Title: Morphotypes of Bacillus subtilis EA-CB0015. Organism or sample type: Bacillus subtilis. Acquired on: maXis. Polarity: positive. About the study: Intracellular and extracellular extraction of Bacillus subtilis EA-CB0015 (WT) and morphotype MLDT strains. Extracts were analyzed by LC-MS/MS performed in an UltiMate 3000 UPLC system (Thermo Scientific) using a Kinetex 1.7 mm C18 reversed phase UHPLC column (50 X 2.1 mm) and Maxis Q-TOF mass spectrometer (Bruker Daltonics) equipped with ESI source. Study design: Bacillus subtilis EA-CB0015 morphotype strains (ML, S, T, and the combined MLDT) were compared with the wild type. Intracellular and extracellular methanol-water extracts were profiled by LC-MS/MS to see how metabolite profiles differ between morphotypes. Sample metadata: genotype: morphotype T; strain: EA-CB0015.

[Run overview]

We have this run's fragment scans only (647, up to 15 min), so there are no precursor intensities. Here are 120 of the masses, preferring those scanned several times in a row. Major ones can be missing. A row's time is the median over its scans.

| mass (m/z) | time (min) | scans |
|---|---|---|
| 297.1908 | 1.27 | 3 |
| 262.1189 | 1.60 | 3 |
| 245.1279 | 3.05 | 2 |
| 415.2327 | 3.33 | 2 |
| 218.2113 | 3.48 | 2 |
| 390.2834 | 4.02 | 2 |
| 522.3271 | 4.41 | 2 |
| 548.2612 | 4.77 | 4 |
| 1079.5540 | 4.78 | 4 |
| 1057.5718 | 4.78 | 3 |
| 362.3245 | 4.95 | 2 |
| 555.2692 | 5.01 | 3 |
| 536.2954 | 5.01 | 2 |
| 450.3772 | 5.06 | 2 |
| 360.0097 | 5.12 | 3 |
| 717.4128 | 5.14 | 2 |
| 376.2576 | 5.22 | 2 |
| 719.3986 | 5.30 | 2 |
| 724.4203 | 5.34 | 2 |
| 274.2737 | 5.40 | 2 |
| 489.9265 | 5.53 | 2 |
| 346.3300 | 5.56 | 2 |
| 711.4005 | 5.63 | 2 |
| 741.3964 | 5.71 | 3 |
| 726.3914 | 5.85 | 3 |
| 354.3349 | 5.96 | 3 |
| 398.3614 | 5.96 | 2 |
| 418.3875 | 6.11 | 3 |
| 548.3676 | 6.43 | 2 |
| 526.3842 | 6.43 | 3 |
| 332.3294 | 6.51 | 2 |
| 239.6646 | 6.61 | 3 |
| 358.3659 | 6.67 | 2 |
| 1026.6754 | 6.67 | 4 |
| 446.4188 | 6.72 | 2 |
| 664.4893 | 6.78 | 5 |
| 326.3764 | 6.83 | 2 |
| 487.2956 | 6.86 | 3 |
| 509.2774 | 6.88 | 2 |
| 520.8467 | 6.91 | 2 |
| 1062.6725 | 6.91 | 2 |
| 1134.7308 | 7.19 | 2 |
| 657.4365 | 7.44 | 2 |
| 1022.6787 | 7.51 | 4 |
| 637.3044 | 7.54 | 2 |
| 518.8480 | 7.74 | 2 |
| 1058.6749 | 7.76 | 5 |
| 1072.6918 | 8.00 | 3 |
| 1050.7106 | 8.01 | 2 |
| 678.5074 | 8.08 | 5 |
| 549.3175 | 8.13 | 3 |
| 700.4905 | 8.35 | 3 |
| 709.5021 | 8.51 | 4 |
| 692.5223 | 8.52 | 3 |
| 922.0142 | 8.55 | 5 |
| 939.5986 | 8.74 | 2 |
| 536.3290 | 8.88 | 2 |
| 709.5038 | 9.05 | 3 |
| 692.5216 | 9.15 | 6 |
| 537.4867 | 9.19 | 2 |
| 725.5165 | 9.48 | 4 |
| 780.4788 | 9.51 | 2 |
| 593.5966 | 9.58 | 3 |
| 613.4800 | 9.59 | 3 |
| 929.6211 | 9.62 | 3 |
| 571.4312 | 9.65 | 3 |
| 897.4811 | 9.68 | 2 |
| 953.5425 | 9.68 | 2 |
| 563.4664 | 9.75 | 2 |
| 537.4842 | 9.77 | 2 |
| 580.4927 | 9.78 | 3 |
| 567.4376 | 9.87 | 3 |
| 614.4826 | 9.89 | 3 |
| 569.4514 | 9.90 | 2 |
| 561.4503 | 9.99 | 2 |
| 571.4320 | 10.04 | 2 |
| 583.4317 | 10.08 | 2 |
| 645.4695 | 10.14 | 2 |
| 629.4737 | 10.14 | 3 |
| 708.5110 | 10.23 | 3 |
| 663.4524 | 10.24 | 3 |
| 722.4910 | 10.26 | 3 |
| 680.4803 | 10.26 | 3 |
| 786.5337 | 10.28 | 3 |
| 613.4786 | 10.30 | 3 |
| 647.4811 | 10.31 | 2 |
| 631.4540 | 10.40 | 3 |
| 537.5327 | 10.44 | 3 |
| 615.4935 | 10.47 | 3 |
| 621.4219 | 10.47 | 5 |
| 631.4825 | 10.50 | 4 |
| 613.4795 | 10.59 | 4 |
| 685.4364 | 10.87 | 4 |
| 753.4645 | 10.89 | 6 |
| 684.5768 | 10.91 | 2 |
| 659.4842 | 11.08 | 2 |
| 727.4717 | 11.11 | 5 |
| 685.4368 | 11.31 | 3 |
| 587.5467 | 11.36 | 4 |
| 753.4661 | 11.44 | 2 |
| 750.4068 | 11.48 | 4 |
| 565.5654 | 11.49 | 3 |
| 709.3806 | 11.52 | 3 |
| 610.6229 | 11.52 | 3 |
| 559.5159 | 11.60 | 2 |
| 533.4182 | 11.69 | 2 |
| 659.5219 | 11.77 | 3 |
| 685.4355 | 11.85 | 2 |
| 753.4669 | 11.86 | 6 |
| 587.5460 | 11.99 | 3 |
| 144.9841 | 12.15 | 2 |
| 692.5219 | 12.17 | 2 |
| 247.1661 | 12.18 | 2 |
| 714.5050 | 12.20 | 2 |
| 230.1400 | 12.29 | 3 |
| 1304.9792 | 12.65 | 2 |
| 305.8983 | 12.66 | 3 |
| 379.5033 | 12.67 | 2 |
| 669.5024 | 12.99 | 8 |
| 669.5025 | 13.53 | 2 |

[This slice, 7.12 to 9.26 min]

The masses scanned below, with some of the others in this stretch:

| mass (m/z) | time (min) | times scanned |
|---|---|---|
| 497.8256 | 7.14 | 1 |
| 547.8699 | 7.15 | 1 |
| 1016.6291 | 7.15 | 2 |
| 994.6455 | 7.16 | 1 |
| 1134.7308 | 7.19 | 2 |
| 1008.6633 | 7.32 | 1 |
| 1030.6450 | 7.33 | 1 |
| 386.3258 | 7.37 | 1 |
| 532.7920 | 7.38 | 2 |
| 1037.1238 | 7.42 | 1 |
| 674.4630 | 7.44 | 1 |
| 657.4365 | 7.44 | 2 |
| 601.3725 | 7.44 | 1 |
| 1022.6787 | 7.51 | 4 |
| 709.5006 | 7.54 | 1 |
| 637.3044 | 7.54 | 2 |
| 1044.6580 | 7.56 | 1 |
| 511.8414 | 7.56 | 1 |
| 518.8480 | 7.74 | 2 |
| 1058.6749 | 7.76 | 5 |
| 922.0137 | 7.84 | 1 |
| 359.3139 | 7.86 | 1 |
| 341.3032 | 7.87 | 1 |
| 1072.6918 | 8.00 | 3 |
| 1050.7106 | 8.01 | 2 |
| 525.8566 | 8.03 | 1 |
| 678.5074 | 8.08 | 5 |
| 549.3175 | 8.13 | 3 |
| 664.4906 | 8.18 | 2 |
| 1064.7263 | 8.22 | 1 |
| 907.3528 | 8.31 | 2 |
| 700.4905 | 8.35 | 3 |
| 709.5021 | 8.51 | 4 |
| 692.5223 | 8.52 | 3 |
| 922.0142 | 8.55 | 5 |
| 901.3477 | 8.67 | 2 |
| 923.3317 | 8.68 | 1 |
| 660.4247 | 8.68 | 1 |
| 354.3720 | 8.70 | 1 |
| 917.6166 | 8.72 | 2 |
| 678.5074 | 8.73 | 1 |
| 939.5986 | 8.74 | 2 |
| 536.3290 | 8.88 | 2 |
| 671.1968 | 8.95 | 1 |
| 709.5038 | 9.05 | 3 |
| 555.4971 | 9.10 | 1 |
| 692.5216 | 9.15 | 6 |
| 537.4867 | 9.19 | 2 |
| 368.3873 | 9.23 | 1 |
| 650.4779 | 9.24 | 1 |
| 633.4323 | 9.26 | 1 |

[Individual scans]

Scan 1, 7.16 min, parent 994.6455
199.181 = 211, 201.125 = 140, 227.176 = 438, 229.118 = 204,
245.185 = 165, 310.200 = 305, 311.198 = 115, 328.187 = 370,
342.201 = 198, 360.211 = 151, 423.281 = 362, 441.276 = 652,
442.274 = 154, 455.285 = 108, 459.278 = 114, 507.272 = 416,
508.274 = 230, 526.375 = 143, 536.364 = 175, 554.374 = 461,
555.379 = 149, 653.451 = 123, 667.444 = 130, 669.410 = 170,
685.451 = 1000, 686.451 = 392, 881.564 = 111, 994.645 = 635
Tentatively Lipopeptide NO, CC(C)CCCCCCC1CC(=O)NC(CCC(=O)O)C(=O)NC(CC(C)C)C(=O)NC(CC(C)C)C(=O)NC(C(C)C)C(=O)NC(CC(=O)O)C(=O)NC(CC(C)C)C(=O)NC(CC(C)C)C(=O)O1 or a related isomer (C50H87N7O13, [M+H]+).
Annotated peaks: m/z 199.181 C11H23N2O+; m/z 201.125 C9H17N2O3+; m/z 227.176 C12H23N2O2+; m/z 994.645 precursor
Structure candidates for C50H87N7O13 [M+H]+, most likely first: 7% Lipopeptide NO, CC(C)CCCCCCC1CC(=O)NC(CCC(=O)O)C(=O)NC(CC(C)C)C(=O)NC(CC(C)C)C(=O)NC(C(C)C)C(=O)NC(CC(=O)O)C(=O)NC(CC(C)C)C(=O)NC(CC(C)C)C(=O)O1; 3% CCCCCCCCCC1CC(=O)NC(CCC(=O)O)C(=O)NC(CC(C)C)C(=O)NC(CC(C)C)C(=O)NC(C(C)C)C(=O)NC(CC(=O)O)C(=O)NC(CC(C)C)C(=O)NC(CC(C)C)C(=O)O1; 90% something else

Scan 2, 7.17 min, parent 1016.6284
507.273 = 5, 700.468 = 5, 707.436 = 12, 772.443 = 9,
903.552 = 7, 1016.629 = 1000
Elutes with scan 1, and the two masses fit one molecule, C50H87N7O13, as [M+H]+ there and [M+Na]+ here. Tentatively Lipopeptide NO, CC(C)CCCCCCC1CC(=O)NC(CCC(=O)O)C(=O)NC(CC(C)C)C(=O)NC(CC(C)C)C(=O)NC(C(C)C)C(=O)NC(CC(=O)O)C(=O)NC(CC(C)C)C(=O)NC(CC(C)C)C(=O)O1 or a related isomer (C50H87N7O13, [M+Na]+). Likely class: Peptidomimetics. This ion alone may not settle the call.

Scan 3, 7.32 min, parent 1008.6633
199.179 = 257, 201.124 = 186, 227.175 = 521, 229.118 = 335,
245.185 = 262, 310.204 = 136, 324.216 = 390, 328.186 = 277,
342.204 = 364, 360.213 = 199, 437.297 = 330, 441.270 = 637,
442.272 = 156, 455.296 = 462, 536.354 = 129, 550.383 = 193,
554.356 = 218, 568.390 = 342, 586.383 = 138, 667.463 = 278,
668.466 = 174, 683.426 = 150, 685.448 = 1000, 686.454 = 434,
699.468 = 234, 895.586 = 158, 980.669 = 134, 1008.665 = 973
Likely Surfactin A, CC(C)CCCCCCCC1CC(=O)NC(CCC(=O)O)C(=O)NC(CC(C)C)C(=O)NC(CC(C)C)C(=O)NC(C(C)C)C(=O)NC(CC(=O)O)C(=O)NC(CC(C)C)C(=O)NC(CC(C)C)C(=O)O1 or a close isomer (C51H89N7O13, [M+H]+). Likely class: Peptidomimetics.
Annotated peaks: m/z 201.124 C9H17N2O3+; m/z 227.175 C12H23N2O2+; m/z 245.185 C12H25N2O3+; m/z 980.669 C50H90N7O12+ (loss of CO); m/z 1008.665 precursor
Structure candidates for C51H89N7O13 [M+H]+, most likely first: 13% Surfactin A, CC(C)CCCCCCCC1CC(=O)NC(CCC(=O)O)C(=O)NC(CC(C)C)C(=O)NC(CC(C)C)C(=O)NC(C(C)C)C(=O)NC(CC(=O)O)C(=O)NC(CC(C)C)C(=O)NC(CC(C)C)C(=O)O1; 7% CCC(C)CCCCCCC1CC(=O)NC(CCC(=O)O)C(=O)NC(CC(C)C)C(=O)NC(CC(C)C)C(=O)NC(C(C)C)C(=O)NC(CC(=O)O)C(=O)NC(CC(C)C)C(=O)NC(CC(C)C)C(=O)O1; 5% CCC(C)C1NC(=O)C(CC(C)C)NC(=O)C(CC(=O)O)NC(=O)C(C(C)C)NC(=O)C(CC(C)C)NC(=O)C(CC(C)C)NC(=O)C(CCC(=O)O)NC(=O)CC(CCCCCCCC(C)C)OC1=O; 75% something else

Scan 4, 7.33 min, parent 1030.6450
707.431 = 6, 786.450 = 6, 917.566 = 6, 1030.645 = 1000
Appears at about the same time as scan 3, and together they fit one molecule, C51H89N7O13, as [M+H]+ there and [M+Na]+ here. That would make the ion C51H89N7NaO13+.
Structure candidates for C51H89N7O13 [M+Na]+, most likely first: 12% Surfactin A, CC(C)CCCCCCCC1CC(=O)NC(CCC(=O)O)C(=O)NC(CC(C)C)C(=O)NC(CC(C)C)C(=O)NC(C(C)C)C(=O)NC(CC(=O)O)C(=O)NC(CC(C)C)C(=O)NC(CC(C)C)C(=O)O1; 3% CCC(C)CCCCCCC1CC(=O)NC(CCC(=O)O)C(=O)NC(CC(C)C)C(=O)NC(CC(C)C)C(=O)NC(C(C)C)C(=O)NC(CC(=O)O)C(=O)NC(CC(C)C)C(=O)NC(CC(C)C)C(=O)O1; 85% something else

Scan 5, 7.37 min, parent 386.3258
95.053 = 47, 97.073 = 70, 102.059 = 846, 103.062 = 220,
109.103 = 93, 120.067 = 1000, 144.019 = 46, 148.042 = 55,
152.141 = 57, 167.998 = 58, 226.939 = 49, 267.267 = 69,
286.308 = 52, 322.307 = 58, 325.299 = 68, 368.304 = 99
Ion formula C22H44NO4+; adduct and structure open.

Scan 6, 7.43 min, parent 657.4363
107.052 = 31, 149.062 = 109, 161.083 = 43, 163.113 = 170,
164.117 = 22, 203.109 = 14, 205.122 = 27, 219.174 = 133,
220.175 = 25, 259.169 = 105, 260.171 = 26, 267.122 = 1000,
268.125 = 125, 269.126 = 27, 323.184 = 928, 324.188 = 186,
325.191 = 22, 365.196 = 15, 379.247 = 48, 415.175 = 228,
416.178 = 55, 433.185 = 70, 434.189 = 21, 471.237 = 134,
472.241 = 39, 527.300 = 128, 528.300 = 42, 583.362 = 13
Tentatively CC(C)(C)c1cc(CCC(=O)OCC(CO)(CO)COC(=O)CCc2cc(C(C)(C)C)c(O)c(C(C)(C)C)c2)cc(C(C)(C)C)c1O (C39H60O8, [M+H]+). Likely class: Benzene and substituted derivatives.
Annotated peaks: m/z 163.113 C11H15O+; m/z 219.174 C15H23O+; m/z 259.169 C17H23O2+; m/z 267.122 C14H19O5+; m/z 323.184 C18H27O5+; m/z 379.247 C22H35O5+; m/z 415.175 C23H27O7+; m/z 433.185 C23H29O8+; m/z 471.237 C27H35O7+; m/z 527.300 C31H43O7+
Structure candidates for C39H60O8 [M+H]+, most likely first: 65% CC(C)(C)c1cc(CCC(=O)OCC(CO)(CO)COC(=O)CCc2cc(C(C)(C)C)c(O)c(C(C)(C)C)c2)cc(C(C)(C)C)c1O; 7% CC(C)(C)c1cc(CCC(=O)OCC(C)(COC(=O)CCc2cc(C(C)(C)C)c(O)c(C(C)(C)C)c2)C(O)O)cc(C(C)(C)C)c1O; 28% something else

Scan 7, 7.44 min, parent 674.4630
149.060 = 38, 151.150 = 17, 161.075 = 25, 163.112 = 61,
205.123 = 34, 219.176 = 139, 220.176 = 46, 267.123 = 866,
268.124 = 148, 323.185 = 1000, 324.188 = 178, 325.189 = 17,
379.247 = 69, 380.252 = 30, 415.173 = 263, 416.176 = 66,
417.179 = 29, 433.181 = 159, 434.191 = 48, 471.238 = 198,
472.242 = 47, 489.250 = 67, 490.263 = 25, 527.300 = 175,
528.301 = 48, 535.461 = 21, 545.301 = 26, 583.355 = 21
Elutes with scan 6, and the two masses fit one molecule, C39H60O8, as [M+H]+ there and [M+NH4]+ here. Likely CC(C)(C)c1cc(CCC(=O)OCC(CO)(CO)COC(=O)CCc2cc(C(C)(C)C)c(O)c(C(C)(C)C)c2)cc(C(C)(C)C)c1O (C39H60O8, [M+NH4]+). Likely class: Benzene and substituted derivatives.
Annotated peaks: m/z 163.112 C11H15O+; m/z 219.176 C15H23O+ from *Cc1cc(C(C)(C)C)c(O)c(C(C)(C)C)c1; m/z 267.123 C14H19O5+; m/z 323.185 C18H27O5+; m/z 379.247 C22H35O5+; m/z 489.250 C27H37O8+
Structure candidates for C39H60O8 [M+NH4]+, most likely first: 74% CC(C)(C)c1cc(CCC(=O)OCC(CO)(CO)COC(=O)CCc2cc(C(C)(C)C)c(O)c(C(C)(C)C)c2)cc(C(C)(C)C)c1O; 26% something else

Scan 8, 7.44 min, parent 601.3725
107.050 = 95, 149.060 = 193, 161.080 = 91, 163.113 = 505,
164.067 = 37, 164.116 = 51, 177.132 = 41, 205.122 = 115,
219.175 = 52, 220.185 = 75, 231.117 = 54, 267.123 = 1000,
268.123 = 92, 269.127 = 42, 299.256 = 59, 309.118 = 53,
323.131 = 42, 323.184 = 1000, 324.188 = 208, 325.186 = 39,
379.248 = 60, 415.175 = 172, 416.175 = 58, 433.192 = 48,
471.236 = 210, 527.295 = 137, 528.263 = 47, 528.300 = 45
C35H53O8+; most likely C35H52O8 as [M+H]+. No structure assigned.
Annotated peaks: m/z 107.050 C7H7O+; m/z 149.060 C9H9O2+; m/z 161.080 C7H13O4+; m/z 163.113 C11H15O+; m/z 205.122 C13H17O2+; m/z 219.175 C15H23O+; m/z 231.117 C18H15+; m/z 267.123 C14H19O5+; m/z 323.131 C20H19O4+; m/z 323.184 C18H27O5+; m/z 379.248 C22H35O5+; m/z 415.175 C23H27O7+; m/z 471.236 C27H35O7+
Structure candidates for C35H52O8 [M+H]+, most likely first: 12% CC(C)(C)c1cc(CCC(=O)OCC(CO)(CO)COC(=O)CCc2cc(C(C)(C)C)c(O)c(C(C)(C)C)c2)ccc1O (in silico); 88% something else

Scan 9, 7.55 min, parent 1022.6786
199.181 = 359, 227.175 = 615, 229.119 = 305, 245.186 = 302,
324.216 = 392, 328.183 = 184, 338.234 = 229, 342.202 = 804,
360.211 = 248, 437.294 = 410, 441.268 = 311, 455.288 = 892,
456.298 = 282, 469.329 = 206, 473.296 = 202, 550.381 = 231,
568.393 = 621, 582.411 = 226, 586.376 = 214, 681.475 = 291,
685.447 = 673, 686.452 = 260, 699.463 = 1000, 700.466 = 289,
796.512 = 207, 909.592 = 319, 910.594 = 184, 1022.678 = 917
[M+H]+ of C52H91N7O13: Surfactin B, CC(C)CCCCCCCCC1CC(=O)NC(CCC(=O)O)C(=O)NC(CC(C)C)C(=O)NC(CC(C)C)C(=O)NC(C(C)C)C(=O)NC(CC(=O)O)C(=O)NC(CC(C)C)C(=O)NC(CC(C)C)C(=O)O1, or an isomer much like it.
Annotated peaks: m/z 199.181 C11H23N2O+; m/z 227.175 C12H23N2O2+; m/z 245.186 C12H25N2O3+; m/z 1022.678 precursor
Structure candidates for C52H91N7O13 [M+H]+, most likely first: 9% Surfactin B, CC(C)CCCCCCCCC1CC(=O)NC(CCC(=O)O)C(=O)NC(CC(C)C)C(=O)NC(CC(C)C)C(=O)NC(C(C)C)C(=O)NC(CC(=O)O)C(=O)NC(CC(C)C)C(=O)NC(CC(C)C)C(=O)O1; 7% CCC(C)C1NC(=O)C(CC(C)C)NC(=O)C(CC(=O)O)NC(=O)C(C(C)C)NC(=O)C(CC(C)C)NC(=O)C(CC(C)C)NC(=O)C(CCC(=O)O)NC(=O)CC(CCCCCCCCC(C)C)OC1=O; 5% CCC(C)CCCCCCCC1CC(=O)NC(CCC(=O)O)C(=O)NC(CC(C)C)C(=O)NC(CC(C)C)C(=O)NC(C(C)C)C(=O)NC(CC(=O)O)C(=O)NC(CC(C)C)C(=O)NC(CC(C)C)C(=O)O1; 79% something else

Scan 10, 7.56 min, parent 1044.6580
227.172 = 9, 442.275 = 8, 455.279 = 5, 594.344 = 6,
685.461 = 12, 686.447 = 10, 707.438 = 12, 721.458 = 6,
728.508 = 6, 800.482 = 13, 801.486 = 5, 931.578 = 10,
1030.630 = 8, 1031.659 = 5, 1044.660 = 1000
Elutes with scan 9, and together they fit one molecule, C52H91N7O13, as [M+H]+ there and [M+Na]+ here. [M+Na]+ of C52H91N7O13: Surfactin B, CC(C)CCCCCCCCC1CC(=O)NC(CCC(=O)O)C(=O)NC(CC(C)C)C(=O)NC(CC(C)C)C(=O)NC(C(C)C)C(=O)NC(CC(=O)O)C(=O)NC(CC(C)C)C(=O)NC(CC(C)C)C(=O)O1, or an isomer much like it.
Structure candidates for C52H91N7O13 [M+Na]+, most likely first: 27% Surfactin B, CC(C)CCCCCCCCC1CC(=O)NC(CCC(=O)O)C(=O)NC(CC(C)C)C(=O)NC(CC(C)C)C(=O)NC(C(C)C)C(=O)NC(CC(=O)O)C(=O)NC(CC(C)C)C(=O)NC(CC(C)C)C(=O)O1; 9% Surfactin, CCCCCCCCCCCC1CC(=O)NC(CCC(=O)O)C(=O)NC(CC(C)C)C(=O)NC(CC(C)C)C(=O)NC(C(C)C)C(=O)NC(CC(=O)O)C(=O)NC(CC(C)C)C(=O)NC(CC(C)C)C(=O)O1; 5% [Leu4]Surfactin, CC(C)CCCCCCCC1CC(=O)NC(CCC(=O)O)C(=O)NC(CC(C)C)C(=O)NC(CC(C)C)C(=O)NC(CC(C)C)C(=O)NC(CC(=O)O)C(=O)NC(CC(C)C)C(=O)NC(CC(C)C)C(=O)O1; 59% something else

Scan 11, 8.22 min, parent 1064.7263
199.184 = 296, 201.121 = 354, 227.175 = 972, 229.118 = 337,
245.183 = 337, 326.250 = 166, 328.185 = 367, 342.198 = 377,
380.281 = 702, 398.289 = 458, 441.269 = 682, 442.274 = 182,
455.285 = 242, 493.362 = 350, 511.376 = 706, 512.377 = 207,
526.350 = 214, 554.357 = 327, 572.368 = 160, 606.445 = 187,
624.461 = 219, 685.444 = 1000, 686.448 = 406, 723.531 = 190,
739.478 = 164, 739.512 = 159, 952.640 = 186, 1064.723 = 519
C55H98N7O13+; most likely C55H97N7O13 as [M+H]+. No structure assigned.

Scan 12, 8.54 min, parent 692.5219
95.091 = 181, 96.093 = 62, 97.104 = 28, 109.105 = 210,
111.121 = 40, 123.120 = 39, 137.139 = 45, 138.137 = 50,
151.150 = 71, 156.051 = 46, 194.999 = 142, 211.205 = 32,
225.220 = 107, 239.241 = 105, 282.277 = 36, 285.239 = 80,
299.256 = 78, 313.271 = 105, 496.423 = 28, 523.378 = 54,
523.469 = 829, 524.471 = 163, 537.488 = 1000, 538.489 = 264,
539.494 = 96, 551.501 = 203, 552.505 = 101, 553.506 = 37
Best ion formula, uncertain: C37H75NO8P+.
Annotated peaks: m/z 225.220 C15H29O+; m/z 523.378 C27H56O7P+; m/z 537.488 C34H65O4+; m/z 551.501 C35H67O4+

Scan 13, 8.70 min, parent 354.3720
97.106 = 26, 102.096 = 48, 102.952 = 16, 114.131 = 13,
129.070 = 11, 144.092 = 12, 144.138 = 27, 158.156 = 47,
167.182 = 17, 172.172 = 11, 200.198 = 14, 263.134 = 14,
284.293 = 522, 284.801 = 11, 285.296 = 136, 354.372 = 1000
Ion formula C23H48NO+; adduct and structure open. A better scan would help confirm this.

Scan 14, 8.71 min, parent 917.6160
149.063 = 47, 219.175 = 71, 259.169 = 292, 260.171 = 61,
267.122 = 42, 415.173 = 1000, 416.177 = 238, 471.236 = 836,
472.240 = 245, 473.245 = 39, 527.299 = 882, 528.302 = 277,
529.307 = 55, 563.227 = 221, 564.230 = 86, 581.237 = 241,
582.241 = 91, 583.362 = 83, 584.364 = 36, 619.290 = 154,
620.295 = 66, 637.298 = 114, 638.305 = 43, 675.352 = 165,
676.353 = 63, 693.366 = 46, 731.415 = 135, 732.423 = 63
Likely CC(C)(C)c1cc(CCC(=O)OCC(CO)(COC(=O)CCc2cc(C(C)(C)C)c(O)c(C(C)(C)C)c2)COC(=O)CCc2cc(C(C)(C)C)c(O)c(C(C)(C)C)c2)cc(C(C)(C)C)c1O (C56H84O10, [M+H]+).
Annotated peaks: m/z 219.175 C15H23O+ from *Cc1cc(C(C)(C)C)c(O)c(C(C)(C)C)c1; m/z 259.169 C17H23O2+; m/z 267.122 C14H19O5+; m/z 527.299 C31H43O7+; m/z 563.227 C32H35O9+; m/z 581.237 C32H37O10+; m/z 583.362 C35H51O7+; m/z 619.290 C36H43O9+; m/z 637.298 C36H45O10+; m/z 675.352 C40H51O9+; m/z 693.366 C40H53O10+; m/z 731.415 C44H59O9+
Structure candidates for C56H84O10 [M+H]+, most likely first: 72% CC(C)(C)c1cc(CCC(=O)OCC(CO)(COC(=O)CCc2cc(C(C)(C)C)c(O)c(C(C)(C)C)c2)COC(=O)CCc2cc(C(C)(C)C)c(O)c(C(C)(C)C)c2)cc(C(C)(C)C)c1O; 28% something else

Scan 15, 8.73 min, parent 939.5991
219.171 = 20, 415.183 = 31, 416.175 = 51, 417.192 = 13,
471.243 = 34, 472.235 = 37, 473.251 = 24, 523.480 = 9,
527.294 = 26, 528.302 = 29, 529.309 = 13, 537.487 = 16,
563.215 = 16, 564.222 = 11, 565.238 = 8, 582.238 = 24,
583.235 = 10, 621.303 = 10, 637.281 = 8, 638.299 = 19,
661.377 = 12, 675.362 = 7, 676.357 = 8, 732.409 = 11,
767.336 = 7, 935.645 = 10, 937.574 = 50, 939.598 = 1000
Elutes with scan 14, and together they fit one molecule, C56H84O10, as [M+H]+ there and [M+Na]+ here. Tentatively CC(C)(C)c1cc(CCC(=O)OCC(CO)(COC(=O)CCc2cc(C(C)(C)C)c(O)c(C(C)(C)C)c2)COC(=O)CCc2cc(C(C)(C)C)c(O)c(C(C)(C)C)c2)cc(C(C)(C)C)c1O (C56H84O10, [M+Na]+). This ion alone may not settle the call.
Annotated peaks: m/z 219.171 C13H24NaO+; m/z 471.243 C27H35O7+; m/z 529.309 C36H42NaO2+; m/z 565.238 C30H38NaO9+; m/z 583.235 C33H36NaO8+; m/z 939.598 precursor

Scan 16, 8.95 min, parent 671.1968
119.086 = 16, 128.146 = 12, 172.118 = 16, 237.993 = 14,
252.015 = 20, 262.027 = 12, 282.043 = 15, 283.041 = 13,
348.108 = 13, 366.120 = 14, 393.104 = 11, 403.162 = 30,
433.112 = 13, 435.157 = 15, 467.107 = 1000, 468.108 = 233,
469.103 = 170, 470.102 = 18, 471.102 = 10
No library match. No formula scored well.

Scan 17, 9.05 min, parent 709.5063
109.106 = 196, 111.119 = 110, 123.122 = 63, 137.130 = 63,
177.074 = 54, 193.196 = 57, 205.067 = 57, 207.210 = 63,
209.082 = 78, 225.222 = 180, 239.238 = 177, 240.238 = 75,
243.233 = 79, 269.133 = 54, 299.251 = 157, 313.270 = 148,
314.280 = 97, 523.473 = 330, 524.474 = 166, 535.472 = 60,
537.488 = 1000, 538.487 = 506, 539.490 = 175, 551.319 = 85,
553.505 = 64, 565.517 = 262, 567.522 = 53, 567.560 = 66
C37H74O10P+; most likely C37H73O10P as [M+H]+. No structure assigned. A better scan would help confirm this.
Annotated peaks: m/z 193.196 C14H25+; m/z 205.067 C15H9O+; m/z 207.210 C15H27+; m/z 209.082 C11H13O4+; m/z 225.222 C15H29O+; m/z 239.238 C16H31O+; m/z 243.233 C15H31O2+; m/z 523.473 C33H63O4+; m/z 535.472 C34H63O4+; m/z 537.488 C34H65O4+

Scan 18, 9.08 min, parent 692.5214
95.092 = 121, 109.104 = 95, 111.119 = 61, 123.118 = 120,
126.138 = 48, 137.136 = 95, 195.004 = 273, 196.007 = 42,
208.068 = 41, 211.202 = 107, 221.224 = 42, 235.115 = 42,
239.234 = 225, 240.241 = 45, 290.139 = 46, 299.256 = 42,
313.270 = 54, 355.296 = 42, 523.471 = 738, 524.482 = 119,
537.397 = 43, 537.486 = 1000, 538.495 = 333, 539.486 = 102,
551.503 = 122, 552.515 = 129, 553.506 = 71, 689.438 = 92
Tentatively the lipid PE 32:0 (C37H74NO8P, [M+H]+).
Annotated peaks: m/z 123.118 C9H15+; m/z 523.471 C33H63O4+; m/z 524.482 C36H62NO+; m/z 537.397 C28H58O7P+; m/z 551.503 C35H67O4+

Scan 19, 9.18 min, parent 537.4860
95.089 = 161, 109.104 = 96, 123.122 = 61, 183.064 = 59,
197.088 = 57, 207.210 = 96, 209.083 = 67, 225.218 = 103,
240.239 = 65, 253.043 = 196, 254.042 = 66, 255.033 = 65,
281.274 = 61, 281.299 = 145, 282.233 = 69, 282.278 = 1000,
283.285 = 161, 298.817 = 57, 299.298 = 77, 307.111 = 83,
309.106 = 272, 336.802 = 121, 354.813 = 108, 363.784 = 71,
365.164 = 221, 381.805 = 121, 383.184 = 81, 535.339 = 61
Best ion formula, uncertain: C34H65O4+. This ion alone may not settle the call. Some main peaks are unassigned, so the spectrum may be mixed.

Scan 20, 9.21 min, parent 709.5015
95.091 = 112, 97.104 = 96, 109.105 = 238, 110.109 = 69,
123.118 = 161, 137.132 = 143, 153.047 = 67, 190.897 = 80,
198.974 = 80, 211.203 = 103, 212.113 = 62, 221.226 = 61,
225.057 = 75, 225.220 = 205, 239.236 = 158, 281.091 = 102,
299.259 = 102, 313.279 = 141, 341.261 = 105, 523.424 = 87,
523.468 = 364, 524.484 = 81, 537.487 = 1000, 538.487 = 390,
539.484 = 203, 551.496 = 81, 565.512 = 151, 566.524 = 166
C37H74O10P+; most likely C37H73O10P as [M+H]+. No structure assigned.
Annotated peaks: m/z 123.118 C9H15+; m/z 137.132 C10H17+; m/z 221.226 C16H29+; m/z 225.057 C14H9O3+; m/z 225.220 C15H29O+; m/z 239.236 C16H31O+; m/z 299.259 C18H35O3+; m/z 537.487 C34H65O4+

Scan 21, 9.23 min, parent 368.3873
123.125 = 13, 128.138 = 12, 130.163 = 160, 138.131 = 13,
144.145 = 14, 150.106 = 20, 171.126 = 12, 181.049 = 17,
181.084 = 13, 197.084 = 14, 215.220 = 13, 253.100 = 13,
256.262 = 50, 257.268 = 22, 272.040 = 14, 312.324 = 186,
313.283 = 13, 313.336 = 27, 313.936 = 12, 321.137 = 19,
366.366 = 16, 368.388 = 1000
Ion formula C24H50NO+; adduct and structure open. A better scan would help confirm this.

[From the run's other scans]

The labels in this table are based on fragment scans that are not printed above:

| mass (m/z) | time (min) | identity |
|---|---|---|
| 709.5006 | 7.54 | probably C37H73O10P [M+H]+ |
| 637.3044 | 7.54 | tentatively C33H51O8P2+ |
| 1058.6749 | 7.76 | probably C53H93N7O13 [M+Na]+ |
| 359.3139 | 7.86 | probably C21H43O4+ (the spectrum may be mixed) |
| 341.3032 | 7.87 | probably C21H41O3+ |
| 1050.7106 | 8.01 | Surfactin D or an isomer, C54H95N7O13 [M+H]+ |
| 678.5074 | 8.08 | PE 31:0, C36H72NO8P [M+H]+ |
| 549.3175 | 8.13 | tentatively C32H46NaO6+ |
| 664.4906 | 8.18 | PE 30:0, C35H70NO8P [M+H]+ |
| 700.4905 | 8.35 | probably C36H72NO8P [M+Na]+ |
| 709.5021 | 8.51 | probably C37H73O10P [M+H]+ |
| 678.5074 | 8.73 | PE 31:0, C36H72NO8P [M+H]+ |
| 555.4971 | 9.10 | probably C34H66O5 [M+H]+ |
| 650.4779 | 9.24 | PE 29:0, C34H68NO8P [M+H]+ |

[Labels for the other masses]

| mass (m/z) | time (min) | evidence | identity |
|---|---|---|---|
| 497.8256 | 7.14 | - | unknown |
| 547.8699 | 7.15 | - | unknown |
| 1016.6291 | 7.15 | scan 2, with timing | probably [M+Na]+ of the molecule that gives 994.6455 (tentatively Lipopeptide NO or an isomer) |
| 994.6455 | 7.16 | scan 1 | tentatively Lipopeptide NO or an isomer, C50H87N7O13 [M+H]+ |
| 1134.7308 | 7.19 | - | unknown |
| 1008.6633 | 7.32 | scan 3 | likely Surfactin A or an isomer, C51H89N7O13 [M+H]+ |
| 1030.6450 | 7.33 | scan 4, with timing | probably [M+Na]+ of the molecule that gives 1008.6633 (likely Surfactin A or an isomer) |
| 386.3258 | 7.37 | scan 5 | probably C22H44NO4+ |
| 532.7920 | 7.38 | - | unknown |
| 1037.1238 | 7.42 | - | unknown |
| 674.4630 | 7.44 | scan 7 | likely CC(C)(C)c1cc(CCC(=O)OCC(CO)(CO)COC(=O)CCc2cc(C(C)(C)C)c(O)c(C(C)(C)C)c2)cc(C(C)(C)C)c1O, C39H60O8 [M+NH4]+, usually a lab contaminant |
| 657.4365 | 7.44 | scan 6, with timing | probably [M+H]+ of the molecule that gives 674.4630 (C39H60O8), usually a lab contaminant |
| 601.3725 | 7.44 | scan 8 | probably C35H52O8 [M+H]+ |
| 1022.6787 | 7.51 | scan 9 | Surfactin B or an isomer, C52H91N7O13 [M+H]+ |
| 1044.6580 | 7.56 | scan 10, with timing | probably [M+Na]+ of the molecule that gives 1022.6787 (Surfactin B or an isomer) |
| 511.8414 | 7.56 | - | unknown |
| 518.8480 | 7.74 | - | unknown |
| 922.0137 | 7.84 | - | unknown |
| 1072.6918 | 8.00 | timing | probably [M+Na]+ of the molecule that gives 1050.7106 (Surfactin D or an isomer) |
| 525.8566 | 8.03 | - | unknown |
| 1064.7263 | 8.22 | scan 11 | probably C55H97N7O13 [M+H]+ |
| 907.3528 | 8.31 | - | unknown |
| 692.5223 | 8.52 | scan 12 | tentatively C37H75NO8P+ |
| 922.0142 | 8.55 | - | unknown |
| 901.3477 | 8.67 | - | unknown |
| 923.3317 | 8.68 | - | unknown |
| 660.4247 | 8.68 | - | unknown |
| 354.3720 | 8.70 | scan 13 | probably C23H48NO+ |
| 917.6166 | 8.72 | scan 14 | likely CC(C)(C)c1cc(CCC(=O)OCC(CO)(COC(=O)CCc2cc(C(C)(C)C)c(O)c(C(C)(C)C)c2)COC(=O)CCc2cc(C(C)(C)C)c(O)c(C(C)(C)C)c2)cc(C(C)(C)C)c1O, C56H84O10 [M+H]+, usually a lab contaminant |
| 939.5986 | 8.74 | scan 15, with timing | probably [M+Na]+ of the molecule that gives 917.6166 (C56H84O10), usually a lab contaminant |
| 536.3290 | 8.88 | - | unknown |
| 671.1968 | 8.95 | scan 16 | unknown |
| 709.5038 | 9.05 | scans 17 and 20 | probably C37H73O10P [M+H]+ |
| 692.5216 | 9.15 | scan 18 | tentatively PE 32:0, C37H74NO8P [M+H]+ |
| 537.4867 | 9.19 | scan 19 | tentatively C34H65O4+ (the spectrum may be mixed) |
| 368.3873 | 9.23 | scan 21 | probably C24H50NO+ |
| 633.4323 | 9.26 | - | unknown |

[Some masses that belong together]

- At 7.16 min, 2 masses probably come from one molecule, tentatively Lipopeptide NO or an isomer (C50H87N7O13): 994.6455 [M+H]+ and 1016.6291 [M+Na]+.
- At 7.32 min, 2 masses probably come from one molecule, likely Surfactin A or an isomer (C51H89N7O13): 1008.6633 [M+H]+ and 1030.6450 [M+Na]+.
- At 7.44 min, 2 masses probably come from one molecule, likely CC(C)(C)c1cc(CCC(=O)OCC(CO)(CO)COC(=O)CCc2cc(C(C)(C)C)c(O)c(C(C)(C)C)c2)cc(C(C)(C)C)c1O (C39H60O8), usually a lab contaminant: 674.4630 [M+NH4]+ and 657.4365 [M+H]+.
- At 7.51 min, 2 masses probably come from one molecule, Surfactin B or an isomer (C52H91N7O13): 1022.6787 [M+H]+ and 1044.6580 [M+Na]+.
- At 8.01 min, 2 masses probably come from one molecule, Surfactin D or an isomer (C54H95N7O13): 1050.7106 [M+H]+ and 1072.6918 [M+Na]+.
- At 8.72 min, 2 masses probably come from one molecule, likely CC(C)(C)c1cc(CCC(=O)OCC(CO)(COC(=O)CCc2cc(C(C)(C)C)c(O)c(C(C)(C)C)c2)COC(=O)CCc2cc(C(C)(C)C)c(O)c(C(C)(C)C)c2)cc(C(C)(C)C)c1O (C56H84O10), usually a lab contaminant: 917.6166 [M+H]+ and 939.5986 [M+Na]+.